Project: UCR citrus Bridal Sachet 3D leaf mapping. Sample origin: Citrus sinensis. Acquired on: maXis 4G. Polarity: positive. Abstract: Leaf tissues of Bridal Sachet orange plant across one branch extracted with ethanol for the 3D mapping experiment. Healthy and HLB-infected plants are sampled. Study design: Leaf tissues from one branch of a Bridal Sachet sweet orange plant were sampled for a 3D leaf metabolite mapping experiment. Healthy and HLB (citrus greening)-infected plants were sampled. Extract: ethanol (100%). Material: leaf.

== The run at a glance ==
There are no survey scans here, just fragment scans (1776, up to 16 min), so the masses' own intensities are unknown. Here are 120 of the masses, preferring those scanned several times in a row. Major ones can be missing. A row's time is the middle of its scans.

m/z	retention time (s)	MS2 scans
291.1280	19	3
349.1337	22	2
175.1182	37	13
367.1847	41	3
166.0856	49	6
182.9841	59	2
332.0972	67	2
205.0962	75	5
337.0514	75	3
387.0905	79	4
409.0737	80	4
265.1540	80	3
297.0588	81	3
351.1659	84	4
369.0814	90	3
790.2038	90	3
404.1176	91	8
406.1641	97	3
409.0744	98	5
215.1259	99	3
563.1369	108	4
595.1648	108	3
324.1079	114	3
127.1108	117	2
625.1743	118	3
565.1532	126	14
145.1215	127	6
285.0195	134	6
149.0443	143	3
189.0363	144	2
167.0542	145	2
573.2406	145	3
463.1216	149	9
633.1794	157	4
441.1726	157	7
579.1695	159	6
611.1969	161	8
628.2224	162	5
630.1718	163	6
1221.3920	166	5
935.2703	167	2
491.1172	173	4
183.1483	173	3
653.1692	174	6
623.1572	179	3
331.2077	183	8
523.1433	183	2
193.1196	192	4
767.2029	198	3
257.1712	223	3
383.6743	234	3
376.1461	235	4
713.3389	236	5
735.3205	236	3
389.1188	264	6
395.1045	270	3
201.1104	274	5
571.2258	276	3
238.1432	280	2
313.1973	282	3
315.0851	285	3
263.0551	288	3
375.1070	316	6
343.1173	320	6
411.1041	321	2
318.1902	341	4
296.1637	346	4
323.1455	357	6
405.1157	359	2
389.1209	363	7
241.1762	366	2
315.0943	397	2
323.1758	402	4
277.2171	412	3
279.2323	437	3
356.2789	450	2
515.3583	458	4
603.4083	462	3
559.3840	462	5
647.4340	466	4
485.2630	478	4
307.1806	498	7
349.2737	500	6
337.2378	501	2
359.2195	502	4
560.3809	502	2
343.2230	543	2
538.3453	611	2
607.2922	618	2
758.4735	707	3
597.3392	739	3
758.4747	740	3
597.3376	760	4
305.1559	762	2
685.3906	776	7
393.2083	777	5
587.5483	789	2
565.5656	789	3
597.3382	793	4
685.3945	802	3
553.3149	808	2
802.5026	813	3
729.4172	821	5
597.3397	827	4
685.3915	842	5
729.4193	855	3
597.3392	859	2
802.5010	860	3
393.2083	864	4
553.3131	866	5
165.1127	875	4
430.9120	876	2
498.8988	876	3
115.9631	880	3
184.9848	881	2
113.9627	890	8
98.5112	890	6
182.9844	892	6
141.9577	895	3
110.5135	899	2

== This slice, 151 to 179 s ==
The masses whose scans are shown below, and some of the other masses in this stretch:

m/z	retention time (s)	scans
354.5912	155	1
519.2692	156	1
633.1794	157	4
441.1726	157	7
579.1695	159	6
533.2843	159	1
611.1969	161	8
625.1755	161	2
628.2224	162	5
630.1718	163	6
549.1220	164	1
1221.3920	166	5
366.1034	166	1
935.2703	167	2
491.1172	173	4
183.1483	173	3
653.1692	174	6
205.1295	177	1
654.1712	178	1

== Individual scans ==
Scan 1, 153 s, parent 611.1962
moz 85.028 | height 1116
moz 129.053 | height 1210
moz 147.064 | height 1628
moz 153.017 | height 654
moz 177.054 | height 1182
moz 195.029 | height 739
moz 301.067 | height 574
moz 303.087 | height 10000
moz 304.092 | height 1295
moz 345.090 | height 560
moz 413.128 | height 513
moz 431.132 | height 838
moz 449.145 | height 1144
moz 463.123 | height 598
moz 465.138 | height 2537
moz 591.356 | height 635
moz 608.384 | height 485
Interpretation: C28H34O15, [M+H]+: Hesperidin or an isomer (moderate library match). COc1ccc(C2CC(=O)c3c(O)cc(OC4OC(COC5OC(C)C(O)C(O)C5O)C(O)C(O)C4O)cc3O2)cc1O The spectrum does not separate it from Neohesperidin (COc1ccc(C2CC(=O)c3c(O)cc(OC4OC(CO)C(O)C(O)C4OC4OC(C)C(O)C(O)C4O)cc3O2)cc1O).
Assigned peaks:
m/z 85.028 C4H5O2+
m/z 129.053 C6H9O3+
m/z 147.064 C6H11O4+
m/z 153.017 C7H5O4+
m/z 177.054 C10H9O3+
m/z 195.029 C9H7O5+
m/z 301.067 C16H13O6+
m/z 303.087 C16H15O6+
m/z 413.128 C15H25O13+ loss of C13H10O2
m/z 431.132 C22H23O9+ loss of C6H12O6
m/z 449.145 C22H25O10+ loss of C6H10O5
m/z 465.138 C22H25O11+ loss of C6H10O4

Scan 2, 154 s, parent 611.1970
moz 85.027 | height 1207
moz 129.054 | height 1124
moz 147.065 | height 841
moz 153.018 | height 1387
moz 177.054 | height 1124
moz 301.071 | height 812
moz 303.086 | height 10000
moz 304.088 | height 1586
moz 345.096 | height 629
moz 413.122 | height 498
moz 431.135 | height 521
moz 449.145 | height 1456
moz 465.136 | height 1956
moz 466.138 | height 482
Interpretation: [M+H]+, C28H34O15, COc1ccc(C2CC(=O)c3c(O)cc(OC4OC(COC5OC(C)C(O)C(O)C5O)C(O)C(O)C4O)cc3O2)cc1O, Hesperidin [level 2] A positional isomer or stereoisomer could give the same spectrum.
Assigned peaks:
m/z 85.027 C4H5O2+
m/z 129.054 C6H9O3+
m/z 147.065 C6H11O4+
m/z 153.018 C7H5O4+
m/z 177.054 C10H9O3+
m/z 303.086 C16H15O6+
m/z 345.096 C18H17O7+
m/z 413.122 C22H21O8+ loss of C6H14O7
m/z 449.145 C22H25O10+ loss of C6H10O5
m/z 465.136 C22H25O11+ loss of C6H10O4

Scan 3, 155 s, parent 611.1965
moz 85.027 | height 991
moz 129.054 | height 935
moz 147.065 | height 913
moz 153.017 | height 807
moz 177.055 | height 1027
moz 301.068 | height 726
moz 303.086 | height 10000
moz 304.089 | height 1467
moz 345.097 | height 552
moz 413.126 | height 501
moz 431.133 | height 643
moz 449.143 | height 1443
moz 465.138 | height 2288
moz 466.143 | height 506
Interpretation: Hesperidin, C28H34O15, [M+H]+, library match (level 2). SMILES COc1ccc(C2CC(=O)c3c(O)cc(OC4OC(COC5OC(C)C(O)C(O)C5O)C(O)C(O)C4O)cc3O2)cc1O Isomers are not excluded.
Assigned peaks:
m/z 85.027 C4H5O2+
m/z 129.054 C6H9O3+
m/z 147.065 C6H11O4+
m/z 153.017 C7H5O4+
m/z 177.055 C10H9O3+
m/z 303.086 C16H15O6+
m/z 345.097 C18H17O7+
m/z 413.126 C15H25O13+ loss of C13H10O2
m/z 431.133 C22H23O9+ loss of C6H12O6
m/z 449.143 C22H25O10+ loss of C6H10O5
m/z 465.138 C22H25O11+ loss of C6H10O4

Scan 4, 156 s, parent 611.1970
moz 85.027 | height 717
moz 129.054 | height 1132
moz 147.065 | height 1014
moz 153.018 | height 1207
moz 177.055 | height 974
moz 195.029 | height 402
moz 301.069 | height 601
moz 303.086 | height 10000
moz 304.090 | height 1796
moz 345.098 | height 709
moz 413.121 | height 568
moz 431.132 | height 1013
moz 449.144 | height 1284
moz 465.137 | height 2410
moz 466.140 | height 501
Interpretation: C28H34O15, seen as [M+H]+. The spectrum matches Hesperidin, COc1ccc(C2CC(=O)c3c(O)cc(OC4OC(COC5OC(C)C(O)C(O)C5O)C(O)C(O)C4O)cc3O2)cc1O (MSI level 2). No standard was run, so an isomer is possible. Belongs to Phenylpropanoids and polyketides > Flavonoids.
Assigned peaks:
m/z 85.027 C4H5O2+
m/z 129.054 C6H9O3+
m/z 147.065 C6H11O4+
m/z 153.018 C7H5O4+
m/z 177.055 C10H9O3+
m/z 195.029 C9H7O5+
m/z 303.086 C16H15O6+
m/z 413.121 C22H21O8+ loss of C6H14O7
m/z 431.132 C22H23O9+ loss of C6H12O6
m/z 449.144 C22H25O10+ loss of C6H10O5
m/z 465.137 C22H25O11+ loss of C6H10O4

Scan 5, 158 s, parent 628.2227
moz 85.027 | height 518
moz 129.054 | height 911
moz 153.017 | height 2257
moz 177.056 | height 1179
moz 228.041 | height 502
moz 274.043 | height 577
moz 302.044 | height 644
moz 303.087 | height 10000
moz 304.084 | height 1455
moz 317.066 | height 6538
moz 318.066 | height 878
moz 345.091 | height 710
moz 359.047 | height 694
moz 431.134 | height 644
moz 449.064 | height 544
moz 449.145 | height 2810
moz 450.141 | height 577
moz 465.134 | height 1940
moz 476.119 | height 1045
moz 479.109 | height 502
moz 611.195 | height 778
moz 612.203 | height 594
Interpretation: Appears at about the same time as scan 2, and together they fit one molecule, C28H34O15, as [M+H]+ there and [M+NH4]+ here. That would make the ion C28H38NO15+.
Assigned peaks:
m/z 85.027 C4H5O2+
m/z 129.054 C6H9O3+
m/z 153.017 C7H5O4+
m/z 303.087 C16H15O6+
m/z 304.084 C8H18NO11+
m/z 317.066 C16H13O7+
m/z 345.091 C25H13O2+
m/z 465.134 C22H25O11+ loss of C6H13NO4
m/z 611.195 C28H35O15+ loss of NH3

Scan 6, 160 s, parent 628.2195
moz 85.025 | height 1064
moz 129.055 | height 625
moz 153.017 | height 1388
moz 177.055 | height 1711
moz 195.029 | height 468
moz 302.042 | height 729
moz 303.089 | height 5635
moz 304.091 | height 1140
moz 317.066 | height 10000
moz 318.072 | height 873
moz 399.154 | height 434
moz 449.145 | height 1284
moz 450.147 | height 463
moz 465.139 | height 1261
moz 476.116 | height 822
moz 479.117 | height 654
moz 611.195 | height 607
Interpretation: Elutes with scan 2, and together they fit one molecule, C28H34O15, as [M+H]+ there and [M+NH4]+ here. So this ion is probably C28H38NO15+.
Assigned peaks:
m/z 129.055 C6H9O3+
m/z 153.017 C7H5O4+
m/z 177.055 C10H9O3+
m/z 195.029 C9H7O5+
m/z 317.066 C16H13O7+
m/z 399.154 C26H23O4+
m/z 465.139 C22H25O11+ loss of C6H13NO4
m/z 479.117 C22H23O12+ loss of C6H15NO3
m/z 611.195 C28H35O15+ loss of NH3

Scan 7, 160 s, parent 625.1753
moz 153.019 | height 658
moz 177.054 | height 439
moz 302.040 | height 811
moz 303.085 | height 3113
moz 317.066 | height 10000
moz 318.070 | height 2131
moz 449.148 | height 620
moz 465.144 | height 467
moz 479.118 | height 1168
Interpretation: Ion formula C28H33O16+; adduct and structure open. (p = 1.00).
Assigned peaks:
m/z 153.019 C7H5O4+
m/z 177.054 C10H9O3+
m/z 303.085 C16H15O6+
m/z 317.066 C16H13O7+
m/z 479.118 C22H23O12+ loss of C6H10O4

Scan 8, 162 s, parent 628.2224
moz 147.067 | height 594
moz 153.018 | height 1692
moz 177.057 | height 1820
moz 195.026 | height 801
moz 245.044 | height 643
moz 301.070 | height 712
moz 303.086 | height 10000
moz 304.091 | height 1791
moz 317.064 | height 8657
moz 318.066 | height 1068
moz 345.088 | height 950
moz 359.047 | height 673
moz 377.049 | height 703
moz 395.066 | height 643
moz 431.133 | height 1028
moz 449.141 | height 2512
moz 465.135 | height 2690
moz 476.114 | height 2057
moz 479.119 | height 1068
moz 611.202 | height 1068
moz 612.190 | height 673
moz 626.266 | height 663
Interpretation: Elutes with scan 2, and the two masses fit one molecule, C28H34O15, as [M+H]+ there and [M+NH4]+ here. [M+NH4]+ of C28H34O15: Hesperidin, COc1ccc(C2CC(=O)c3c(O)cc(OC4OC(COC5OC(C)C(O)C(O)C5O)C(O)C(O)C4O)cc3O2)cc1O, or an isomer much like it. (p = 0.97). Likely class: Flavonoids.
Assigned peaks:
m/z 153.018 C7H5O4+
m/z 195.026 C9H7O5+
m/z 245.044 C13H9O5+
m/z 301.070 C16H13O6+
m/z 303.086 C16H15O6+
m/z 317.064 C16H13O7+
m/z 345.088 C25H13O2+
m/z 377.049 C17H13O10+
m/z 431.133 C22H23O9+ loss of C6H15NO6
m/z 449.141 C22H25O10+ loss of C6H13NO5
m/z 465.135 C22H25O11+ loss of C6H13NO4
m/z 479.119 C22H23O12+ loss of C6H15NO3
m/z 612.190 C27H34NO15+ loss of CH4
Chance of each structure for C28H34O15 [M+NH4]+:
Hesperidin, COc1ccc(C2CC(=O)c3c(O)cc(OC4OC(COC5OC(C)C(O)C(O)C5O)C(O)C(O)C4O)cc3O2)cc1O 0.35
Neohesperidin, COc1ccc(C2CC(=O)c3c(O)cc(OC4OC(CO)C(O)C(O)C4OC4OC(C)C(O)C(O)C4O)cc3O2)cc1O 0.12
Clematin, COc1cc(C2CC(=O)c3c(O)cc(OC4OC(COC5OC(C)C(O)C(O)C5O)C(O)C(O)C4O)cc3O2)ccc1O 0.04
something else 0.49

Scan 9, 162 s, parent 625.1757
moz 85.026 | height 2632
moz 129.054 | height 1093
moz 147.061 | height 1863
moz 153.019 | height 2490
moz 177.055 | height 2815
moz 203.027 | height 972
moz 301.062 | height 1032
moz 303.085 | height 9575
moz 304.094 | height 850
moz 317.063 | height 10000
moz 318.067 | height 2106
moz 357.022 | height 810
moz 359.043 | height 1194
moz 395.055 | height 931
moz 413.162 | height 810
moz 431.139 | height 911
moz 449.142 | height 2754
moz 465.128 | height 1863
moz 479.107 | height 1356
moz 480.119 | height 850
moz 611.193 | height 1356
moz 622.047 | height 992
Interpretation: Ion formula C28H33O16+; adduct and structure open. (p = 0.97).
Assigned peaks:
m/z 129.054 C6H9O3+
m/z 153.019 C7H5O4+
m/z 177.055 C10H9O3+
m/z 303.085 C16H15O6+
m/z 317.063 C16H13O7+
m/z 357.022 C17H9O9+
m/z 359.043 C10H15O14+
m/z 449.142 C22H25O10+ loss of C6H8O6

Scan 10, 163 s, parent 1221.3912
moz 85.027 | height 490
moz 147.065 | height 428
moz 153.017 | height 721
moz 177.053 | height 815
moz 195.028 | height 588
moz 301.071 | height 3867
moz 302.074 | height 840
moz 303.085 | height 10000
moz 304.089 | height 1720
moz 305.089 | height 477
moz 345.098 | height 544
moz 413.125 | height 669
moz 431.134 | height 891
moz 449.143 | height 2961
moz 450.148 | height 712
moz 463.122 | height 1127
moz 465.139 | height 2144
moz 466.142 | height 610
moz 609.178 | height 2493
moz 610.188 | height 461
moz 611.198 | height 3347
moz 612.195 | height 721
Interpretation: Comes out with scan 2, and together they fit one molecule, C28H34O15, as [M+H]+ there and [2M+H]+ here. That would make the ion C56H69O30+.
Assigned peaks:
m/z 85.027 C4H5O2+
m/z 147.065 C6H11O4+
m/z 153.017 C7H5O4+
m/z 177.053 C10H9O3+
m/z 195.028 C9H7O5+
m/z 301.071 C16H13O6+
m/z 303.085 C16H15O6+
m/z 345.098 C18H17O7+
m/z 449.143 C22H25O10+
m/z 463.122 C22H23O11+

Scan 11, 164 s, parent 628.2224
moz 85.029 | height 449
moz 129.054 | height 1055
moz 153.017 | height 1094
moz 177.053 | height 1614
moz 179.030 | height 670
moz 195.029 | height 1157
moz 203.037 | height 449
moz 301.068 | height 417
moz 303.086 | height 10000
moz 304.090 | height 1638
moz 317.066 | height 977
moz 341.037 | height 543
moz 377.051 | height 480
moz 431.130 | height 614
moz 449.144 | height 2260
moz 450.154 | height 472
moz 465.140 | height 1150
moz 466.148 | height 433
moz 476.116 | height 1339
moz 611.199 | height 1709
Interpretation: Comes out with scan 2, and together they fit one molecule, C28H34O15, as [M+H]+ there and [M+NH4]+ here. [M+NH4]+ of C28H34O15: Hesperidin, COc1ccc(C2CC(=O)c3c(O)cc(OC4OC(COC5OC(C)C(O)C(O)C5O)C(O)C(O)C4O)cc3O2)cc1O, or an isomer much like it. (p = 0.95).
Assigned peaks:
m/z 85.029 C4H5O2+
m/z 129.054 C6H9O3+
m/z 153.017 C7H5O4+
m/z 177.053 C10H9O3+
m/z 195.029 C9H7O5+
m/z 301.068 C16H13O6+
m/z 303.086 C16H15O6+
m/z 317.066 C16H13O7+
m/z 377.051 C17H13O10+
m/z 431.130 C22H23O9+ loss of C6H15NO6
m/z 450.154 C25H24NO7+
m/z 466.148 C25H24NO8+
m/z 611.199 C28H35O15+ loss of NH3
Chance of each structure for C28H34O15 [M+NH4]+:
Hesperidin, COc1ccc(C2CC(=O)c3c(O)cc(OC4OC(COC5OC(C)C(O)C(O)C5O)C(O)C(O)C4O)cc3O2)cc1O 0.35
Neohesperidin, COc1ccc(C2CC(=O)c3c(O)cc(OC4OC(CO)C(O)C(O)C4OC4OC(C)C(O)C(O)C4O)cc3O2)cc1O 0.11
Clematin, COc1cc(C2CC(=O)c3c(O)cc(OC4OC(COC5OC(C)C(O)C(O)C5O)C(O)C(O)C4O)cc3O2)ccc1O 0.04
something else 0.50

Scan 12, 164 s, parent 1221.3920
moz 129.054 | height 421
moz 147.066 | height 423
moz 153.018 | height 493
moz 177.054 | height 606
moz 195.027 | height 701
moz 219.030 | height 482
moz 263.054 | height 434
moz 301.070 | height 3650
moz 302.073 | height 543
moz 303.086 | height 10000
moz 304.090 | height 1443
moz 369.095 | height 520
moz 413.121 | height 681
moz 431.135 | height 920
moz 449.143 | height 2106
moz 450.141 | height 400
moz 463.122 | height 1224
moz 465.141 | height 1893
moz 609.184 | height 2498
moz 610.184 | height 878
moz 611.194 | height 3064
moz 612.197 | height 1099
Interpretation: Comes out with scan 2, and the two masses fit one molecule, C28H34O15, as [M+H]+ there and [2M+H]+ here. So this ion is probably C56H69O30+.
Assigned peaks:
m/z 129.054 C6H9O3+
m/z 147.066 C6H11O4+
m/z 153.018 C7H5O4+
m/z 177.054 C10H9O3+
m/z 195.027 C9H7O5+
m/z 219.030 C11H7O5+
m/z 263.054 C13H11O6+
m/z 301.070 C16H13O6+
m/z 303.086 C16H15O6+
m/z 369.095 C20H17O7+
m/z 413.121 C22H21O8+
m/z 449.143 C22H25O10+
m/z 463.122 C22H23O11+

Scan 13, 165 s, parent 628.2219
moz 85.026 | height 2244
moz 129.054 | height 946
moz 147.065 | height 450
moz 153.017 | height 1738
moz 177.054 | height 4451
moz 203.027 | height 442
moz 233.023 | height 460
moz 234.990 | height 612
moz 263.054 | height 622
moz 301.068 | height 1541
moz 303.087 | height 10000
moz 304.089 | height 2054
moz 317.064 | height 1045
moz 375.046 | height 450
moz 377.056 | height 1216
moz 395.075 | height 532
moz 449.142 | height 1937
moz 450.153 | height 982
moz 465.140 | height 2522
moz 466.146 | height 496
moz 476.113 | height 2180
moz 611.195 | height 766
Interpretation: Comes out with scan 2, and the two masses fit one molecule, C28H34O15, as [M+H]+ there and [M+NH4]+ here. The ion is then C28H38NO15+.
Assigned peaks:
m/z 129.054 C6H9O3+
m/z 147.065 C6H11O4+
m/z 153.017 C7H5O4+
m/z 177.054 C10H9O3+
m/z 263.054 C13H11O6+
m/z 301.068 C16H13O6+
m/z 303.087 C16H15O6+
m/z 317.064 C16H13O7+
m/z 377.056 C10H17O15+
m/z 449.142 C22H25O10+ loss of C6H13NO5
m/z 450.153 C25H24NO7+
m/z 611.195 C28H35O15+ loss of NH3

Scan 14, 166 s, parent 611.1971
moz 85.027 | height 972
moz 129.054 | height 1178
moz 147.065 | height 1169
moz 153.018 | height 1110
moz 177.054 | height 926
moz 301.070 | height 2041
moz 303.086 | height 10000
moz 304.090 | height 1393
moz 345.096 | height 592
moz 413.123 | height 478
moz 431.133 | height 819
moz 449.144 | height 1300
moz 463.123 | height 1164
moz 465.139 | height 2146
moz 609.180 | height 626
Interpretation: C28H34O15, [M+H]+: Hesperidin or an isomer (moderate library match). C1(O)C(OCC2OC(Oc3cc(O)c4c(c3)OC(c3ccc(OC)c(O)c3)CC4=O)C(O)C(O)C2O)OC(C)C(O)C1O The spectrum does not separate it from Neohesperidin (COc1ccc(C2CC(=O)c3c(O)cc(OC4OC(CO)C(O)C(O)C4OC4OC(C)C(O)C(O)C4O)cc3O2)cc1O). Compound class: Flavonoids.
Assigned peaks:
m/z 85.027 C4H5O2+
m/z 129.054 C6H9O3+
m/z 147.065 C6H11O4+
m/z 153.018 C7H5O4+
m/z 177.054 C10H9O3+
m/z 303.086 C16H15O6+
m/z 345.096 C18H17O7+
m/z 413.123 C22H21O8+ loss of C6H14O7
m/z 431.133 C22H23O9+ loss of C6H12O6
m/z 449.144 C22H25O10+ loss of C6H10O5
m/z 465.139 C22H25O11+ loss of C6H10O4

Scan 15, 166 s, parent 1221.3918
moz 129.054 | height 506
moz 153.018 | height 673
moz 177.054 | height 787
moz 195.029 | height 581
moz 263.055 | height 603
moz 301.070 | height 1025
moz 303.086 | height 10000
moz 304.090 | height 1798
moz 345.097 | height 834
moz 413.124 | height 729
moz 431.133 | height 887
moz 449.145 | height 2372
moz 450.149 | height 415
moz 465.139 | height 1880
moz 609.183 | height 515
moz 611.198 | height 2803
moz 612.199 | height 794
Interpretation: This mass peaks at the same time as that of scan 2, and together they fit one molecule, C28H34O15, as [M+H]+ there and [2M+H]+ here. The ion is then C56H69O30+.
Assigned peaks:
m/z 129.054 C6H9O3+
m/z 153.018 C7H5O4+
m/z 177.054 C10H9O3+
m/z 195.029 C9H7O5+
m/z 263.055 C13H11O6+
m/z 301.070 C16H13O6+
m/z 303.086 C16H15O6+
m/z 345.097 C18H17O7+
m/z 431.133 C22H23O9+

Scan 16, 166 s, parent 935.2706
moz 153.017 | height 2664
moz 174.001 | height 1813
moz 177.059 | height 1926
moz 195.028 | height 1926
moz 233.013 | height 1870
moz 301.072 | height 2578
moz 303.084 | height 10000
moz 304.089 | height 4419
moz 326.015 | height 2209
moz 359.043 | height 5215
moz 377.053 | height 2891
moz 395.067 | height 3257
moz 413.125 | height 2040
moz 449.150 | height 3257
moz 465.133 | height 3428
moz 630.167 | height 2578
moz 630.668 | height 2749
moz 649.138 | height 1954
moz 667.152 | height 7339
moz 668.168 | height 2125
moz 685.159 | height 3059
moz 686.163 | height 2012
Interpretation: Likely formula C39H50O26 ([M+H]+, ion C39H51O26+). (p = 0.71).
Assigned peaks:
m/z 153.017 C7H5O4+
m/z 195.028 C9H7O5+
m/z 301.072 C16H13O6+
m/z 303.084 C16H15O6+
m/z 359.043 C10H15O14+
m/z 377.053 C10H17O15+
m/z 465.133 C29H21O6+

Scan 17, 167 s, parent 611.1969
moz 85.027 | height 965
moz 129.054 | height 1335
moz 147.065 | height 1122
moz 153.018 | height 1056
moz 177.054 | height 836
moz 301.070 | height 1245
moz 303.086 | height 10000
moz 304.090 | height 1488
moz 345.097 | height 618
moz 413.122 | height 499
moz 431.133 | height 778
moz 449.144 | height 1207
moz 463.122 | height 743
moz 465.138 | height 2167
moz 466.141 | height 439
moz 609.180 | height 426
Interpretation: Formula C28H34O15, ion [M+H]+. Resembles Hesperidin (COc1ccc(C2CC(=O)c3c(O)cc(OC4OC(COC5OC(C)C(O)C(O)C5O)C(O)C(O)C4O)cc3O2)cc1O) but not peak for peak; possibly an isomer. The isomer Neohesperidin (COc1ccc(C2CC(=O)c3c(O)cc(OC4OC(CO)C(O)C(O)C4OC4OC(C)C(O)C(O)C4O)cc3O2)cc1O) fits about as well.
Assigned peaks:
m/z 85.027 C4H5O2+
m/z 129.054 C6H9O3+
m/z 147.065 C6H11O4+
m/z 153.018 C7H5O4+
m/z 177.054 C10H9O3+
m/z 303.086 C16H15O6+
m/z 345.097 C18H17O7+
m/z 413.122 C22H21O8+ loss of C6H14O7
m/z 431.133 C22H23O9+ loss of C6H12O6
m/z 449.144 C22H25O10+ loss of C6H10O5
m/z 465.138 C22H25O11+ loss of C6H10O4

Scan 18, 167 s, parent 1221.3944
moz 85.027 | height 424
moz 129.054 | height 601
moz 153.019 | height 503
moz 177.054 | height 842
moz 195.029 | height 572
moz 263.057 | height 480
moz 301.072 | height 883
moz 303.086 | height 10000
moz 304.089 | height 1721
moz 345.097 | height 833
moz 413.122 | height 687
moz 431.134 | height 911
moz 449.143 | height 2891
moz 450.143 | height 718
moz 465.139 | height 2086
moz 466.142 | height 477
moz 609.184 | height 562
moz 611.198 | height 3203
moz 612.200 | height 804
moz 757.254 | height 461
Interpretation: This mass peaks at the same time as that of scan 2, and together they fit one molecule, C28H34O15, as [M+H]+ there and [2M+H]+ here. The ion is then C56H69O30+.
Assigned peaks:
m/z 85.027 C4H5O2+
m/z 129.054 C6H9O3+
m/z 153.019 C7H5O4+
m/z 177.054 C10H9O3+
m/z 195.029 C9H7O5+
m/z 263.057 C13H11O6+
m/z 301.072 C16H13O6+
m/z 303.086 C16H15O6+
m/z 345.097 C18H17O7+
m/z 413.122 C22H21O8+
m/z 449.143 C22H25O10+
m/z 465.139 C22H25O11+

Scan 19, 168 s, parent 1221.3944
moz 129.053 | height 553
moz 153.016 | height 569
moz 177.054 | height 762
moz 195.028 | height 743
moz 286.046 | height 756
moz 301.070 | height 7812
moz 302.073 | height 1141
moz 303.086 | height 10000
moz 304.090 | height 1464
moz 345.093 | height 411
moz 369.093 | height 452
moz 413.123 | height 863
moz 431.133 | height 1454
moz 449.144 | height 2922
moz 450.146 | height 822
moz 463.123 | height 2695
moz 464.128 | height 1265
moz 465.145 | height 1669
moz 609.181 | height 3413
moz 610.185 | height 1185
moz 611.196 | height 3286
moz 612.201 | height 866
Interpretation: This mass peaks at the same time as that of scan 2, and together they fit one molecule, C28H34O15, as [M+H]+ there and [2M+H]+ here. So this ion is probably C56H69O30+.
Assigned peaks:
m/z 129.053 C6H9O3+
m/z 177.054 C10H9O3+
m/z 195.028 C9H7O5+
m/z 301.070 C16H13O6+
m/z 303.086 C16H15O6+
m/z 413.123 C22H21O8+
m/z 431.133 C22H23O9+
m/z 463.123 C22H23O11+

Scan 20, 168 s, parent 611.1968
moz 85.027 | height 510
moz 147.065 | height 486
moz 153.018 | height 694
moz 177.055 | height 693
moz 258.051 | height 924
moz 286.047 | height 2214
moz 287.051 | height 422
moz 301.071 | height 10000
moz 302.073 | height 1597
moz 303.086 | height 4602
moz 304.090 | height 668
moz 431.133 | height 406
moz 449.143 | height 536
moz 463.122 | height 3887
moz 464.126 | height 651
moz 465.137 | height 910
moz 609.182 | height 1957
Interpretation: [M+H]+ of C28H34O15; probably Hesperidin, COc1ccc(C2CC(=O)c3c(O)cc(OC4OC(COC5OC(C)C(O)C(O)C5O)C(O)C(O)C4O)cc3O2)cc1O or a near isomer. (p = 0.82). Likely class: Flavonoids.
Assigned peaks:
m/z 85.027 C4H5O2+
m/z 147.065 C6H11O4+
m/z 153.018 C7H5O4+
m/z 177.055 C10H9O3+
m/z 301.071 C16H13O6+
m/z 303.086 C16H15O6+
m/z 431.133 C22H23O9+ loss of C6H12O6
m/z 449.143 C22H25O10+ loss of C6H10O5
m/z 463.122 C22H23O11+ loss of C6H12O4
m/z 465.137 C22H25O11+ loss of C6H10O4
Chance of each structure for C28H34O15 [M+H]+:
Hesperidin, COc1ccc(C2CC(=O)c3c(O)cc(OC4OC(COC5OC(C)C(O)C(O)C5O)C(O)C(O)C4O)cc3O2)cc1O 0.35
Neohesperidin, COc1ccc(C2CC(=O)c3c(O)cc(OC4OC(CO)C(O)C(O)C4OC4OC(C)C(O)C(O)C4O)cc3O2)cc1O 0.04
Clematin, COc1cc(C2CC(=O)c3c(O)cc(OC4OC(COC5OC(C)C(O)C(O)C5O)C(O)C(O)C4O)cc3O2)ccc1O 0.04
COc1ccc(C=CC(=O)c2c(O)cc(OC3OC(CO)C(O)C(O)C3OC3OC(C)C(O)C(O)C3O)cc2O)cc1O 0.04
something else 0.53

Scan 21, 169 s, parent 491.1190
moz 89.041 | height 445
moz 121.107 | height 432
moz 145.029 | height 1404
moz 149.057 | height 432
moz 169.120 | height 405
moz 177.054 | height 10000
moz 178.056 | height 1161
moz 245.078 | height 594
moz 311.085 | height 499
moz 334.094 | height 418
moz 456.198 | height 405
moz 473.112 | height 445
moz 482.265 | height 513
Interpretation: Best ion formula, uncertain: C23H23O12+. (p = 0.60).
Assigned peaks:
m/z 145.029 C9H5O2+
m/z 177.054 C10H9O3+
m/z 245.078 C14H13O4+

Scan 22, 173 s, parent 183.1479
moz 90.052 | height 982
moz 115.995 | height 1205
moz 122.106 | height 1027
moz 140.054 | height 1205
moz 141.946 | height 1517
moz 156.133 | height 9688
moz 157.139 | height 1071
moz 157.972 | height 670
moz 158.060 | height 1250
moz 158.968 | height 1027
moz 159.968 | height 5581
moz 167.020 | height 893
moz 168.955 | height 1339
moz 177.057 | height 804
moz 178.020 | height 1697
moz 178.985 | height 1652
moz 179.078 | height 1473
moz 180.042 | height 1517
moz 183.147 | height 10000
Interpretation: Ion formula C10H19N2O+; adduct and structure open. A better scan would help confirm this. Much of the strong signal is not assigned to this ion.

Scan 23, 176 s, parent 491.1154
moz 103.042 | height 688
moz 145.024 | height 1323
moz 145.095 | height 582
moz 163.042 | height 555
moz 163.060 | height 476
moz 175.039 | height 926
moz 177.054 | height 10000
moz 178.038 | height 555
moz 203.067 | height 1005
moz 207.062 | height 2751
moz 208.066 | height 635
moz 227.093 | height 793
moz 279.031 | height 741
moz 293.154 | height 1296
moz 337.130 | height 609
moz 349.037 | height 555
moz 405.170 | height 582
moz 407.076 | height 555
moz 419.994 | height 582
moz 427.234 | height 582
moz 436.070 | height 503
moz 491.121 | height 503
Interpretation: Best ion formula, uncertain: C23H23O12+. A better scan would help confirm this. (p = 0.82).
Assigned peaks:
m/z 163.060 C6H11O5+
m/z 175.039 C10H7O3+
m/z 177.054 C10H9O3+
m/z 227.093 C11H15O5+
m/z 279.031 C9H11O10+
m/z 349.037 C12H13O12+ loss of C11H10
m/z 407.076 C22H15O8+
m/z 491.121 C23H23O12+ (precursor)

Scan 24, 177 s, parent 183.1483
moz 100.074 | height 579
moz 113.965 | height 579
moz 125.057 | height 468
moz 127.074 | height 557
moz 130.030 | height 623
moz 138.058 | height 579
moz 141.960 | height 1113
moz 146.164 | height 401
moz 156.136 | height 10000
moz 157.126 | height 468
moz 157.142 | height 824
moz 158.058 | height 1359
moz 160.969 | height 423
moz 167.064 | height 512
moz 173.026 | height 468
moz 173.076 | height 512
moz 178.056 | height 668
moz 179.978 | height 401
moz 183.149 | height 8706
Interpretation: Likely formula C10H18N2O ([M+H]+, ion C10H19N2O+). A better scan would help confirm this. (p = 0.92).
Assigned peaks:
m/z 100.074 C5H10NO+ loss of C5H9N
m/z 156.136 C9H18NO+ loss of HCN
m/z 183.149 C10H19N2O+ (precursor)

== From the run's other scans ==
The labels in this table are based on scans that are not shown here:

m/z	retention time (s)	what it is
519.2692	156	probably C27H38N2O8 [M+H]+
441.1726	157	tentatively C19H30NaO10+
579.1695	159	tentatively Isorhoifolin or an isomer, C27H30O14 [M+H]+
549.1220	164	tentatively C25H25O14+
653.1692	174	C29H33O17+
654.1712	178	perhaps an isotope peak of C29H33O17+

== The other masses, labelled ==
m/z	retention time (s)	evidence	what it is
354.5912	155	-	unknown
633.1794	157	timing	probably [M+Na]+ of the molecule that gives 611.1969 (putatively Hesperidin or an isomer)
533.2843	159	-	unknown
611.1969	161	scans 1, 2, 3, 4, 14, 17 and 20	putatively Hesperidin or an isomer, C28H34O15 [M+H]+
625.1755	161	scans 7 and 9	C28H33O16+
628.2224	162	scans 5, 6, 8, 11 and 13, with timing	probably [M+NH4]+ of the molecule that gives 611.1969 (putatively Hesperidin or an isomer)
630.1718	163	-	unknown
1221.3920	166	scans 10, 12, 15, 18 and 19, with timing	probably [2M+H]+ of the molecule that gives 611.1969 (putatively Hesperidin or an isomer)
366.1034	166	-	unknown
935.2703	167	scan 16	probably C39H50O26 [M+H]+
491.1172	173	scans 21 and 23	tentatively C23H23O12+
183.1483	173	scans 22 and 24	probably C10H18N2O [M+H]+
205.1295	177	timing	probably [M+Na]+ of the molecule that gives 183.1483 (C10H18N2O)

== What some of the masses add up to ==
- At 161 s, 4 masses probably come from one molecule, putatively Hesperidin or an isomer (C28H34O15): 611.1969 [M+H]+, 633.1794 [M+Na]+, 628.2224 [M+NH4]+ and 1221.3920 [2M+H]+.
- At 173 s, 2 masses probably come from one molecule, C10H18N2O: 183.1483 [M+H]+ and 205.1295 [M+Na]+.